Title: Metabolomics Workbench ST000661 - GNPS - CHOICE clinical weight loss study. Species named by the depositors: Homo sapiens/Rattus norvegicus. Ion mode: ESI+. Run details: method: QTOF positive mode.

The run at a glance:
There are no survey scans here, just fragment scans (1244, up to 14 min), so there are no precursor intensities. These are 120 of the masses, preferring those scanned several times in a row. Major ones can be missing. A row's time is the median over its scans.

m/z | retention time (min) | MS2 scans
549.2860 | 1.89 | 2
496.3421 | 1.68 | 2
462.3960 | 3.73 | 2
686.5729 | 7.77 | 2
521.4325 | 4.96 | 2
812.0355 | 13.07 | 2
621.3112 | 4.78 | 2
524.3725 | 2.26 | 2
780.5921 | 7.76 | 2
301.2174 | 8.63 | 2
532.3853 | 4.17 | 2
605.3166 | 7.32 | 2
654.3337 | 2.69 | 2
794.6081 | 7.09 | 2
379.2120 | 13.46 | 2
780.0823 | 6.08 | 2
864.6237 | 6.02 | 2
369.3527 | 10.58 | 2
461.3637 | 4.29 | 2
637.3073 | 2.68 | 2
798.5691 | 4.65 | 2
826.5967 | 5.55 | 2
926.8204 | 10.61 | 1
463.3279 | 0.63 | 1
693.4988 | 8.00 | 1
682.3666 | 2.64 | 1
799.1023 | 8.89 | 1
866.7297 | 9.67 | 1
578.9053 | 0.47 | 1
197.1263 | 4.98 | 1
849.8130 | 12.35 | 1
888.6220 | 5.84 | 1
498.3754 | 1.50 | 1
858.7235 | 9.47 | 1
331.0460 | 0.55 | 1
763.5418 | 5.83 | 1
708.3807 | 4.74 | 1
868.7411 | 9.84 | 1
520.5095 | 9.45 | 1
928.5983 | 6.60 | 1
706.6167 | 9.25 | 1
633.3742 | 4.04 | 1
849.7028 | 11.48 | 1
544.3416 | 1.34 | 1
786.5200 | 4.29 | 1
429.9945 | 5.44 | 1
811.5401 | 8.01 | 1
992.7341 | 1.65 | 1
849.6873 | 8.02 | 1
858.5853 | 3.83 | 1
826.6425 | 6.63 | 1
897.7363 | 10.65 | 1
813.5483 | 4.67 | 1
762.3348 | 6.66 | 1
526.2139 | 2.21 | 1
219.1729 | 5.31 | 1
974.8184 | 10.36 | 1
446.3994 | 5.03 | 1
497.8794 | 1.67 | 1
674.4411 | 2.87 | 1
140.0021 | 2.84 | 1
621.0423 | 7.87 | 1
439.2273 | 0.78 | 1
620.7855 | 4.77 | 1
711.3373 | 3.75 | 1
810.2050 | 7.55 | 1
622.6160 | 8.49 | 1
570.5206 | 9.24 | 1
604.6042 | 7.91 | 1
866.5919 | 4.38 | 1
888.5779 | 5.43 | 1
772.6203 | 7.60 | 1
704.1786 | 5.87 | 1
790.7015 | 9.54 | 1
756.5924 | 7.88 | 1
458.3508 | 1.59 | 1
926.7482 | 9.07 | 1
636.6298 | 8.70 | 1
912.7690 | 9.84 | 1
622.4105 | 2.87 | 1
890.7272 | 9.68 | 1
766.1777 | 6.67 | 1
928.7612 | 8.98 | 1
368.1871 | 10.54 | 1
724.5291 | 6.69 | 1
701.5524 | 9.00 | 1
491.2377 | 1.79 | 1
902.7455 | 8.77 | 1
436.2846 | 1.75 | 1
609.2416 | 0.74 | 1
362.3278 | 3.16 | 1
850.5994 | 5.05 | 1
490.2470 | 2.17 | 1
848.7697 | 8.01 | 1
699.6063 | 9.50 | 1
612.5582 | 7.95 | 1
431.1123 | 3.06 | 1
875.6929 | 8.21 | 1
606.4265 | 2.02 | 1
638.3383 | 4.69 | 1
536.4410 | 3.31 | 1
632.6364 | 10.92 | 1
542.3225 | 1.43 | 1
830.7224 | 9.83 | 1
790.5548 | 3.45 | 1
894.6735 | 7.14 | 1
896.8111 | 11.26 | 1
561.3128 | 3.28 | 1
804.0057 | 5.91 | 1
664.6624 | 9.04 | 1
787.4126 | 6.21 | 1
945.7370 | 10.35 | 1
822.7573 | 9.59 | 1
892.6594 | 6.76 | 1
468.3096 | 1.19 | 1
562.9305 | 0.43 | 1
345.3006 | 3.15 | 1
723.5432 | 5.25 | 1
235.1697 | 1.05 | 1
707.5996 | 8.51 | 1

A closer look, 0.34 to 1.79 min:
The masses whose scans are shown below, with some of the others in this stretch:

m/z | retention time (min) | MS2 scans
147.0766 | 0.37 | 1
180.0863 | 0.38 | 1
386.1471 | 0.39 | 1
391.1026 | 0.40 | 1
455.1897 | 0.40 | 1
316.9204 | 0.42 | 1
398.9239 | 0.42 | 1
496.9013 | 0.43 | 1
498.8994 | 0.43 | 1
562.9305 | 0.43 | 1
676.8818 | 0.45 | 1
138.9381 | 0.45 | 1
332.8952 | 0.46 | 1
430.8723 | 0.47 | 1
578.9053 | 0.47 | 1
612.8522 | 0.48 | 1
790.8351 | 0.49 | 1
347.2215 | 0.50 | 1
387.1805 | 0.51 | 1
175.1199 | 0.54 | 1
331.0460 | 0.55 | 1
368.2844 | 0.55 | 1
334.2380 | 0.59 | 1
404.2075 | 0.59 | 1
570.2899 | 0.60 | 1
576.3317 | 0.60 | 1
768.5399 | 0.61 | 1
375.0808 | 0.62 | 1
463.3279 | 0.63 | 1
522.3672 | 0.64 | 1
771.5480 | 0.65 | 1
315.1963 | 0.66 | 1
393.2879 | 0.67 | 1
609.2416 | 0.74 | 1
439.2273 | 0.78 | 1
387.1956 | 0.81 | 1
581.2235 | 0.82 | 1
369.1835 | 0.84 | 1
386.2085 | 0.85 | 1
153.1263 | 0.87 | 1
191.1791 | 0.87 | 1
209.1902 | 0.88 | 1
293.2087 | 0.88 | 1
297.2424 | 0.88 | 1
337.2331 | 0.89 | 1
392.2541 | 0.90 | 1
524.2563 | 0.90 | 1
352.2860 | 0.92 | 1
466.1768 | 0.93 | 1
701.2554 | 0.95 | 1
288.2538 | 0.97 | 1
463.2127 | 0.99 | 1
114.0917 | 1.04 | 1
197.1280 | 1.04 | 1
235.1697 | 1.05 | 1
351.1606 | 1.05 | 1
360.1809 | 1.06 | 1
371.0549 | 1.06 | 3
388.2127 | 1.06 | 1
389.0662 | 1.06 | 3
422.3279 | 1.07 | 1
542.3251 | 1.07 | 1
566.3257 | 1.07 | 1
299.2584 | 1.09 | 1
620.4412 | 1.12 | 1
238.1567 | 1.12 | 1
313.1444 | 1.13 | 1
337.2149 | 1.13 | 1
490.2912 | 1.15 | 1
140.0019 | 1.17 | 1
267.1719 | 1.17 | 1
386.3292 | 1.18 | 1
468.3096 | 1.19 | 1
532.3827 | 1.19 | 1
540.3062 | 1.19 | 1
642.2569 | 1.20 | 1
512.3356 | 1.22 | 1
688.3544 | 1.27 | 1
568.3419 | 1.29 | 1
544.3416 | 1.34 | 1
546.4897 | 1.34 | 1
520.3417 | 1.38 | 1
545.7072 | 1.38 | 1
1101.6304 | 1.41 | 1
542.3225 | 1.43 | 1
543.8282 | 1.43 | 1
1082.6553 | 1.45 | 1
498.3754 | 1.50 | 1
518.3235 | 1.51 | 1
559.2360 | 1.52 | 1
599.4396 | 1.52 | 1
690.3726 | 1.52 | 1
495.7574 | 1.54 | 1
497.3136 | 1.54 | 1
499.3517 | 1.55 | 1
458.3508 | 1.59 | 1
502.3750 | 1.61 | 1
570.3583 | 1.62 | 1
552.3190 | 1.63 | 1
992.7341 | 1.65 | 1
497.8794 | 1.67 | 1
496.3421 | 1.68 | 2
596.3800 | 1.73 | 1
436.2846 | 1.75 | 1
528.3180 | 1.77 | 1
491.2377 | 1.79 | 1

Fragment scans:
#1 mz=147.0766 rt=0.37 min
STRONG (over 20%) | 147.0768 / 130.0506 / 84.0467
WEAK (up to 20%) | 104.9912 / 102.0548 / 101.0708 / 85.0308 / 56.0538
Fragments: 130.0506 C5H8NO3+, 102.0548 C4H8NO2+, 101.0708 C4H9N2O+. Putatively Glutamine (C5H10N2O3, [M+H]+): N=C(O)CCC(N)C(=O)O No standard was run, so an isomer is possible.

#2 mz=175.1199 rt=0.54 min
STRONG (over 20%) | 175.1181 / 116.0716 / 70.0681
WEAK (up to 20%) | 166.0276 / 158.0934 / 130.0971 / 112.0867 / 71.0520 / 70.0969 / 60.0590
Fragment formulas: 158.0934 C6H12N3O2+, 130.0971 C5H12N3O+, 116.0716 C5H10NO2+, 112.0867 C5H10N3+. Putatively Arginine (C6H14N4O2, [M+H]+): N=C(N)NCCCC(N)C(=O)O

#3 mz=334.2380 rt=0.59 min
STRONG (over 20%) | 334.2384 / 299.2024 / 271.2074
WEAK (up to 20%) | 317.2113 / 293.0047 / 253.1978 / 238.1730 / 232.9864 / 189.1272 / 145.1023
C20H32NO3+; most likely C20H28O3 as [M+NH4]+. No structure assigned. (p = 0.94).
Candidates for C20H28O3 [M+NH4]+, with the chance of each:
11% CC(C)(O)c1ccc2c(c1)CCC1C(C)(C(=O)O)CCCC21C
3% CC(C)c1ccc2c(c1)C(O)CC1C(C)(C(=O)O)CCCC21C
86% other

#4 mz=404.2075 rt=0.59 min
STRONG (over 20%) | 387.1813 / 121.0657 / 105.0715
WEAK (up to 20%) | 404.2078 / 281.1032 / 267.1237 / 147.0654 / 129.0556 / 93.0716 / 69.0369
C22H30NO6+; most likely C22H26O6 as [M+NH4]+. No structure assigned. (p = 0.99).
Candidates for C22H26O6 [M+NH4]+, with the chance of each:
47% Cc1ccc(C2OC3COC(c4ccc(C)cc4)OC3C(C(O)CO)O2)cc1
6% Cc1cccc(C2OC3COC(c4cccc(C)c4)OC3C(C(O)CO)O2)c1
5% Cc1ccccc1C1OC2COC(c3ccccc3C)OC2C(C(O)CO)O1
4% Cc1ccc(C2OCC(C3OC(c4ccc(C)cc4)OC3C(O)CO)O2)cc1
38% other

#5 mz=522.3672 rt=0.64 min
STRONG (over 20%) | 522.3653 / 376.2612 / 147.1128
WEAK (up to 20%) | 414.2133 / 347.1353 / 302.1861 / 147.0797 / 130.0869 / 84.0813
Low-mass fragments fit 147.1128 C6H15N2O2+, 130.0869 C6H12NO2+, 84.0813 C5H10N+. Possible markers: 84.0813 (lysine or pipecolate immonium).

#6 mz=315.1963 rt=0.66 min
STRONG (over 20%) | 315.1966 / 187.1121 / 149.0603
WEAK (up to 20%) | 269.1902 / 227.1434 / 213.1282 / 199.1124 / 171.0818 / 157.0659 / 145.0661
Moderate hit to 1,4a-dimethyl-9-oxo-7-propan-2-yl-3,4,10,10a-tetrahydro-2H-phenanthrene-1-carboxylic acid, CC(C)c1ccc2c(c1)C(=O)CC1C(C)(C(=O)O)CCCC21C; C20H26O3 as [M+H]+. The formula is firmer than the structure.

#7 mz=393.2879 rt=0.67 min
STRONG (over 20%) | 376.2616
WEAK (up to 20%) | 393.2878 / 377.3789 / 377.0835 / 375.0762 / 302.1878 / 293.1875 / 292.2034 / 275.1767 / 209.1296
The ion is C21H37N4O3+. (p = 0.97)

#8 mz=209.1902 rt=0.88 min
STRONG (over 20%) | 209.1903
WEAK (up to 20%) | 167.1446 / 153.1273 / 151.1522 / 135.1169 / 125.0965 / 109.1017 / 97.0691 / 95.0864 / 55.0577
Neutral losses: C4H8 to 153.1273. The ion is C14H25O+.

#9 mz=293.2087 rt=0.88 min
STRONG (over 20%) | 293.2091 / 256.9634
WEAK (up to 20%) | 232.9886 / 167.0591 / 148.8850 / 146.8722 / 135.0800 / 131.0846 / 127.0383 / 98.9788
Tentative composition C16H30NaO3+. Another ion of the same compound would help confirm this.

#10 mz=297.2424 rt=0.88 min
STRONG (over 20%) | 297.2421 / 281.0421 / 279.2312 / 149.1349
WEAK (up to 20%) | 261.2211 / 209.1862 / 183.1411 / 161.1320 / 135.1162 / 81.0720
Neutral losses: H2O to 279.2312, 2 H2O to 261.2211. The ion is C18H33O3+.

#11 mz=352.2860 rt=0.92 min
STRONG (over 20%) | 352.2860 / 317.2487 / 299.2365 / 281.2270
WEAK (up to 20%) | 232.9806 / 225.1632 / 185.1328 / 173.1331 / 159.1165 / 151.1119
The ion is C21H38NO3+. (p = 1.00)

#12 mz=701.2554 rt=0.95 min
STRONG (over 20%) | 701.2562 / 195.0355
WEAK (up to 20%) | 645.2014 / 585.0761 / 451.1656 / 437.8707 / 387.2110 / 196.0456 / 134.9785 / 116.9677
Best formula C36H39F3N2O7S as [M+H]+; not identified further.

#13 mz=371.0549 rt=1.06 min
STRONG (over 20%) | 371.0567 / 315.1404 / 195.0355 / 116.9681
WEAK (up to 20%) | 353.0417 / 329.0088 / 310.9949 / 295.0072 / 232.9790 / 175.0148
Likely metal adduct ion. (p = 0.78)

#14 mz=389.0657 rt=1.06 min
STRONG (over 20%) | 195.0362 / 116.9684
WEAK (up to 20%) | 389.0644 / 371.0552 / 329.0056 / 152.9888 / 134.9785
The ion at 195.0362 would be the monomer if this is a proton-bound dimer. Neutral losses: H2O to 371.0552.

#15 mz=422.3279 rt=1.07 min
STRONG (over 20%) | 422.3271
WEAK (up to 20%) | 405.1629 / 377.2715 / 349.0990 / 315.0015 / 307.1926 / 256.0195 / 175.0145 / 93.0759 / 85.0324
Neutral losses: C2H7N to 377.2715.

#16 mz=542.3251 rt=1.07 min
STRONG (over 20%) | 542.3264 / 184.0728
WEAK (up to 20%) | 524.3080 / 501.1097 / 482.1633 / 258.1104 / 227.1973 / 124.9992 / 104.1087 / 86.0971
Tentative composition C26H50NNaO7P+. A better scan would help confirm this. (p = 0.63)

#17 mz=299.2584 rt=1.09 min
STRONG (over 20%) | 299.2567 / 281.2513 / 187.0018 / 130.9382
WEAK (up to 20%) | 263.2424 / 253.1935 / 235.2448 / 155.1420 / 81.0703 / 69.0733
Tentative composition C18H35O3+. A better scan would help confirm this.

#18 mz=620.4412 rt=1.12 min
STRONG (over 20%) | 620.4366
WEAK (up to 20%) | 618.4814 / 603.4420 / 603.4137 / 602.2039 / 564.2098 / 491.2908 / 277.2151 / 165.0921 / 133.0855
Neutral losses: NH3 to 603.4137. Tentative composition C32H62NO10+. A better scan would help confirm this.

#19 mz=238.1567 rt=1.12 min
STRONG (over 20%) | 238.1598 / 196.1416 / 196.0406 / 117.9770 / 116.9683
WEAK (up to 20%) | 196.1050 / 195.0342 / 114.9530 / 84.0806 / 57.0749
Low-mass fragments fit 84.0806 C5H10N+.

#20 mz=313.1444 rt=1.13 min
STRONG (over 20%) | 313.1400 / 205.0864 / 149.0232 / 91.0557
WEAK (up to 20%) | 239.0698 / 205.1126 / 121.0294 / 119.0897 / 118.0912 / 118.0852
Likely Benzyl butyl phthalate, CCCCOC(=O)c1ccccc1C(=O)OCc1ccccc1 or a close isomer (C19H20O4, [M+H]+). A better scan would help confirm this. (p = 0.80)

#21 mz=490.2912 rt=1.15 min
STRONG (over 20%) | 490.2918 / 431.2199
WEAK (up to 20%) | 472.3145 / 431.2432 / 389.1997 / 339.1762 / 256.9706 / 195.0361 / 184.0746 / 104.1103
Lipid LPC 14:0 (C22H46NO7P, [M+Na]+); chains and positions are not fixed. (p = 0.94)

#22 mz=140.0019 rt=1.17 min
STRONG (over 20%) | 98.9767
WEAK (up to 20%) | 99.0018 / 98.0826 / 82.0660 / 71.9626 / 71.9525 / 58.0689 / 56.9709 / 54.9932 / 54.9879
Likely inorganic or metal-containing ion. (p = 0.80)

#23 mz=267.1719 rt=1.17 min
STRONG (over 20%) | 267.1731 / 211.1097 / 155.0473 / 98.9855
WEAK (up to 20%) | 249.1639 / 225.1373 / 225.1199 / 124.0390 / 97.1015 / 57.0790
Neutral losses: C4H8 to 211.1097. Candidate ion formulas, none certain: C14H28KO2+, score 0.09.

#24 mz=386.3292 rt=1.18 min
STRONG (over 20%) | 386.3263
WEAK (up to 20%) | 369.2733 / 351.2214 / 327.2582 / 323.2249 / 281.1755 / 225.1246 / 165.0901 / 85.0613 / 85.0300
Tentative composition C22H44NO4+. A better scan would help confirm this.

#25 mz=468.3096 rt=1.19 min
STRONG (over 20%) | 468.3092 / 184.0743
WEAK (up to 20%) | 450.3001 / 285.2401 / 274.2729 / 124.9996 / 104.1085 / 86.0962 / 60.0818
Appears at about the same time as scan 21, and together they fit one molecule, C22H46NO7P, as [M+Na]+ there and [M+H]+ here. lysophosphatidylcholine; LPC 14:0; C22H46NO7P; [M+H]+.

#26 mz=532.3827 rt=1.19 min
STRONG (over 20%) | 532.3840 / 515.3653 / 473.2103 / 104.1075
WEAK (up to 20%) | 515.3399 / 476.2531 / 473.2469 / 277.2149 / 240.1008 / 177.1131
Tentative composition C28H54NO8+. A better scan would help confirm this.

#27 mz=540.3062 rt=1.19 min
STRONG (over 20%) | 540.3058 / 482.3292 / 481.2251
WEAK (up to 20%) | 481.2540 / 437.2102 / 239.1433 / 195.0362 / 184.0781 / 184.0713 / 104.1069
Tentative composition C26H48NNaO7P+. Another ion of the same compound would help confirm this.

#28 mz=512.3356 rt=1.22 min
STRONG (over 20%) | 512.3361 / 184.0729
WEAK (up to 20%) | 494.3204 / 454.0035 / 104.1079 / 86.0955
A weak lead: LPC 16:0;O, C24H50NO8P, [M+H]+. (p = 0.98)

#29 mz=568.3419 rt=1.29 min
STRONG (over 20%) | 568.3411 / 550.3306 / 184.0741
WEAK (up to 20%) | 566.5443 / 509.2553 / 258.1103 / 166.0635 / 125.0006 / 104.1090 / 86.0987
Neutral losses: H2O (water) to 550.3306. Characteristic ions: 184.0741 phosphocholine head group. C30H50NO7P, seen as [M+H]+: LPC 22:6. The chain is known only by its carbons and double bonds.

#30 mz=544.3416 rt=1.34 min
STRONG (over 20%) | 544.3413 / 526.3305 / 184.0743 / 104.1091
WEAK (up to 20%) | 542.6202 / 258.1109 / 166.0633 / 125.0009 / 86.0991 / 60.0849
The ion is C28H51NO7P+. (p = 1.00) Class: Glycerophospholipids.

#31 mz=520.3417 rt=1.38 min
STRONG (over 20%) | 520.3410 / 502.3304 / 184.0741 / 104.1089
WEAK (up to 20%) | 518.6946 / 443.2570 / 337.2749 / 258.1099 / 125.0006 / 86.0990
Neutral losses: H2O to 502.3304. A weak lead: LPC 18:2, C26H50NO7P, [M+H]+. (p = 0.58)

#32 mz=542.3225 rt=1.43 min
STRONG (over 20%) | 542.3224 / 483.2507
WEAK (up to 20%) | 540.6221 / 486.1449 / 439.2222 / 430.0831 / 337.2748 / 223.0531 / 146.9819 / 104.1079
Appears at about the same time as scan 31, and the two masses fit one molecule, C26H50NO7P, as [M+H]+ there and [M+Na]+ here. That would make the ion C26H50NNaO7P+.

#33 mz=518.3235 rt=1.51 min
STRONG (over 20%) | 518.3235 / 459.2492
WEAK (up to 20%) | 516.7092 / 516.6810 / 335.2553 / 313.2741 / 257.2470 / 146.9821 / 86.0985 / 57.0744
Neutral losses: C3H9N to 459.2492. A weak lead: LPC 16:0, C24H50NO7P, [M+Na]+. (p = 0.64)

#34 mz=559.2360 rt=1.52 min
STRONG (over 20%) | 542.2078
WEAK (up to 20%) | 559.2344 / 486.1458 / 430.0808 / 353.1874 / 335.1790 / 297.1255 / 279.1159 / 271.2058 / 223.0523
Neutral losses: NH3 to 542.2078. Candidate ion formulas, none certain: C34H31N4O4+, score 0.51.

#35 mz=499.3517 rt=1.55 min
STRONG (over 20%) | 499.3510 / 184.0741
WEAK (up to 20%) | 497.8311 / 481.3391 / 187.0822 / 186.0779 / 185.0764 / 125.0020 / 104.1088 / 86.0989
Neutral losses: H2O to 481.3391. Candidate ion formulas, none certain: C23H52N2O7P+, score 0.40.

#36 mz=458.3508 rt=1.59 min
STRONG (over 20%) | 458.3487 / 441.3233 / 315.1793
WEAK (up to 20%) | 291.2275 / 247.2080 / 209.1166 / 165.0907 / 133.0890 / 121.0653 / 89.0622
Fragments: 441.3233 C25H45O6+, 315.1793 C16H27O6+, 165.0907 C10H13O2+, 121.0653 C8H9O+. C25H48NO6+; most likely C25H44O6 as [M+NH4]+. No structure assigned. (p = 0.99).
Candidates for C25H44O6 [M+NH4]+, with the chance of each:
50% CCCCCCC(C)(C)c1ccc(OCCOCCOCCOCCOCCO)cc1
6% CCCCCCCCCc1ccc(OCCOCCOCCOCCOCCO)cc1
4% CCC(C)CCC(CC)c1ccc(OCCOCCOCCOCCOCCO)cc1
4% CCCCCC(C)(CC)c1ccc(OCCOCCOCCOCCOCCO)cc1
36% other

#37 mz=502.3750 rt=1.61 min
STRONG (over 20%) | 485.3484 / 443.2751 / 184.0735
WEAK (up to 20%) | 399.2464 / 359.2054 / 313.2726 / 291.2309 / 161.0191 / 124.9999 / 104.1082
Neutral losses: NH3 to 485.3484. Tentative composition C27H52NO7+.

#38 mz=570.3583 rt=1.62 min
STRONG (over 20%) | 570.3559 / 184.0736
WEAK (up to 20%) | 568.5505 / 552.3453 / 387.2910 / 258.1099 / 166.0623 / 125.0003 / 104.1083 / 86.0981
LPC 22:5, C30H52NO7P, [M+H]+; lysophosphatidylcholine by its class-specific fragments. Double-bond position and branching are not determined.

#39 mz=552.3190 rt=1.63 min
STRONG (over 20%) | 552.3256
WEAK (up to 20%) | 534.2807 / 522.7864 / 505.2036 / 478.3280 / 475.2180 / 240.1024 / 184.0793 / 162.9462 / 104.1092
No annotation.

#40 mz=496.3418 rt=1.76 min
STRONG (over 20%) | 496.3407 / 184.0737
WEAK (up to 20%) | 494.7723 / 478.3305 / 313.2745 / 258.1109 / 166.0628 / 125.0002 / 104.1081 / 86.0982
LPC 16:0, C24H50NO7P, [M+H]+; lysophosphatidylcholine by its class-specific fragments.

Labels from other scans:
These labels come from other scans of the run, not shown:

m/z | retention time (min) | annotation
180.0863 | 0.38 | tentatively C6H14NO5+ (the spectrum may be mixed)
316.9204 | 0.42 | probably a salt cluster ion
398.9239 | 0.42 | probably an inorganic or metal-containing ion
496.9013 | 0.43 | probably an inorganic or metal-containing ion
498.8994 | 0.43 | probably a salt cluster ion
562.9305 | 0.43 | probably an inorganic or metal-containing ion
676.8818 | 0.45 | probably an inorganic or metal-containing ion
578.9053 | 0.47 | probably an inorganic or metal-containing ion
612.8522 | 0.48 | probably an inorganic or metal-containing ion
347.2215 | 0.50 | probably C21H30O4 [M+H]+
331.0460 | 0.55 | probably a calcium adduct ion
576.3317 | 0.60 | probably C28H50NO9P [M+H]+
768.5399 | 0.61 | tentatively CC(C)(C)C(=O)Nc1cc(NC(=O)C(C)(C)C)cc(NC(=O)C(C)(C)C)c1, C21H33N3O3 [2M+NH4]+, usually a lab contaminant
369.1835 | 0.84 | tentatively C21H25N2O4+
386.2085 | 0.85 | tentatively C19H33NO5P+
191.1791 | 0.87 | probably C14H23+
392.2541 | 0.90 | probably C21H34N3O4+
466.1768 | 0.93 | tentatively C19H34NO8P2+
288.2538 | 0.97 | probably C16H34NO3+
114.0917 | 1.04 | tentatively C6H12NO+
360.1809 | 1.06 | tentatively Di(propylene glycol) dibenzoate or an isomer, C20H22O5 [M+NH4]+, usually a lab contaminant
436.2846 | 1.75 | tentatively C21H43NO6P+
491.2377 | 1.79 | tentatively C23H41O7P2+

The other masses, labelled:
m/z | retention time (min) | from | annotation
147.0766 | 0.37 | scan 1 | putatively Glutamine, C5H10N2O3 [M+H]+
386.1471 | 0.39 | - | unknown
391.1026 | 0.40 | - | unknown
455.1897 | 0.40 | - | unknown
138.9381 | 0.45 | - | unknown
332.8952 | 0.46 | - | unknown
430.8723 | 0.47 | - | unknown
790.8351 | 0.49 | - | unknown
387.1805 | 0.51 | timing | probably [M+H]+ of the molecule that gives 404.2075 (C22H26O6)
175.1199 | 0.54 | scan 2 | putatively Arginine, C6H14N4O2 [M+H]+
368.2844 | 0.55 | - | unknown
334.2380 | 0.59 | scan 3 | probably C20H28O3 [M+NH4]+
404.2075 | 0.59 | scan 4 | probably C22H26O6 [M+NH4]+
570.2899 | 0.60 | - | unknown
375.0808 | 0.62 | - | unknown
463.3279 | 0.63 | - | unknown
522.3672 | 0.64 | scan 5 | unknown
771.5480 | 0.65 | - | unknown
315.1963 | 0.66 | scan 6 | tentatively 1,4a-dimethyl-9-oxo-7-propan-2-yl-3,4,10,10a-tetrahydro-2H-phenanthrene-1-carboxylic acid or an isomer, C20H26O3 [M+H]+
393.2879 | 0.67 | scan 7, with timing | probably [M+NH4]+ of the molecule that gives 768.5399 (C21H33N3O3), usually a lab contaminant
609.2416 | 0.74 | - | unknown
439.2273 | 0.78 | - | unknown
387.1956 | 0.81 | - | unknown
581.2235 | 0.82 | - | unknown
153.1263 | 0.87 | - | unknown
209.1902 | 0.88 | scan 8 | probably C14H25O+
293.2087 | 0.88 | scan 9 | tentatively C16H30NaO3+
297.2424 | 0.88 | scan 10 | probably C18H33O3+
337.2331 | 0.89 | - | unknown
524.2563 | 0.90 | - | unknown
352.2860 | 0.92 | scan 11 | C21H38NO3+
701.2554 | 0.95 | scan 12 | probably C36H39F3N2O7S [M+H]+
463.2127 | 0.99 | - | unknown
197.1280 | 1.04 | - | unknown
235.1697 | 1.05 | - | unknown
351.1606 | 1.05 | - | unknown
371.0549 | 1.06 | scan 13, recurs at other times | probably a metal adduct ion (perhaps background, or a peak's tail)
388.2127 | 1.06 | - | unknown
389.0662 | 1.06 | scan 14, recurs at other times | unknown (perhaps background, or a peak's tail)
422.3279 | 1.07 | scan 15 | unknown
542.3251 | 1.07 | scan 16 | tentatively C26H50NNaO7P+
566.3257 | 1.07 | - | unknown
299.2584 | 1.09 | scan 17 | tentatively C18H35O3+
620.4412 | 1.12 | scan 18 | tentatively C32H62NO10+
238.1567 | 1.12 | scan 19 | unknown
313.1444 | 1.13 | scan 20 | likely Benzyl butyl phthalate or an isomer, C19H20O4 [M+H]+, usually a lab contaminant
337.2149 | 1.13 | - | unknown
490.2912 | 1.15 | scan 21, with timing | probably [M+Na]+ of the molecule that gives 468.3096 (LPC 14:0)
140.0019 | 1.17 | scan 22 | probably an inorganic or metal-containing ion
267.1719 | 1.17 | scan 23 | unknown
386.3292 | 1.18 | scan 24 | tentatively C22H44NO4+
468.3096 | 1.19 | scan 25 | LPC 14:0, C22H46NO7P [M+H]+
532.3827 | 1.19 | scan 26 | tentatively C28H54NO8+
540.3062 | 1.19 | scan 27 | tentatively C26H48NNaO7P+
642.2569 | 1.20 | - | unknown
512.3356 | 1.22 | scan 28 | tentatively LPC 16:0;O, C24H50NO8P [M+H]+
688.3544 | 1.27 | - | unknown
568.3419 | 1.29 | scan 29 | putatively LPC 22:6, C30H50NO7P [M+H]+
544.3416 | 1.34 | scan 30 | C28H51NO7P+
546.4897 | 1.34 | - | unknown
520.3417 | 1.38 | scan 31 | tentatively LPC 18:2, C26H50NO7P [M+H]+
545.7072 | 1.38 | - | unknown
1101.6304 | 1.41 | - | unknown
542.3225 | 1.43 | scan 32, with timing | probably [M+Na]+ of the molecule that gives 520.3417 (tentatively LPC 18:2)
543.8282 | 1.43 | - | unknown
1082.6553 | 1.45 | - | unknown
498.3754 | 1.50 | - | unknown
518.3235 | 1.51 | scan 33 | tentatively LPC 16:0, C24H50NO7P [M+Na]+
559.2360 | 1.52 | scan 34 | unknown
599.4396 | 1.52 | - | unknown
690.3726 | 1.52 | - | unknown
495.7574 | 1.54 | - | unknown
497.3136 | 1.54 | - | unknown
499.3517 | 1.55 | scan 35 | unknown
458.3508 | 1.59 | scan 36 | probably C25H44O6 [M+NH4]+
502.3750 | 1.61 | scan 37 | tentatively C27H52NO7+
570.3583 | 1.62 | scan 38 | LPC 22:5, C30H52NO7P [M+H]+
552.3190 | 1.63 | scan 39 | unknown
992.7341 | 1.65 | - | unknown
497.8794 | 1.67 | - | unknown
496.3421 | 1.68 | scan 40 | LPC 16:0, C24H50NO7P [M+H]+
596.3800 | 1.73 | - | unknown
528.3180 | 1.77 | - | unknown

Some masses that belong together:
- At 0.59 min, 2 masses probably come from one molecule, C22H26O6: 404.2075 [M+NH4]+ and 387.1805 [M+H]+.
- At 0.61 min, 2 masses probably come from one molecule, tentatively CC(C)(C)C(=O)Nc1cc(NC(=O)C(C)(C)C)cc(NC(=O)C(C)(C)C)c1 (C21H33N3O3), usually a lab contaminant: 768.5399 [2M+NH4]+ and 393.2879 [M+NH4]+.
- At 1.19 min, 2 masses probably come from one molecule, LPC 14:0 (C22H46NO7P): 468.3096 [M+H]+ and 490.2912 [M+Na]+.
- At 1.38 min, 2 masses probably come from one molecule, tentatively LPC 18:2 (C26H50NO7P): 520.3417 [M+H]+ and 542.3225 [M+Na]+.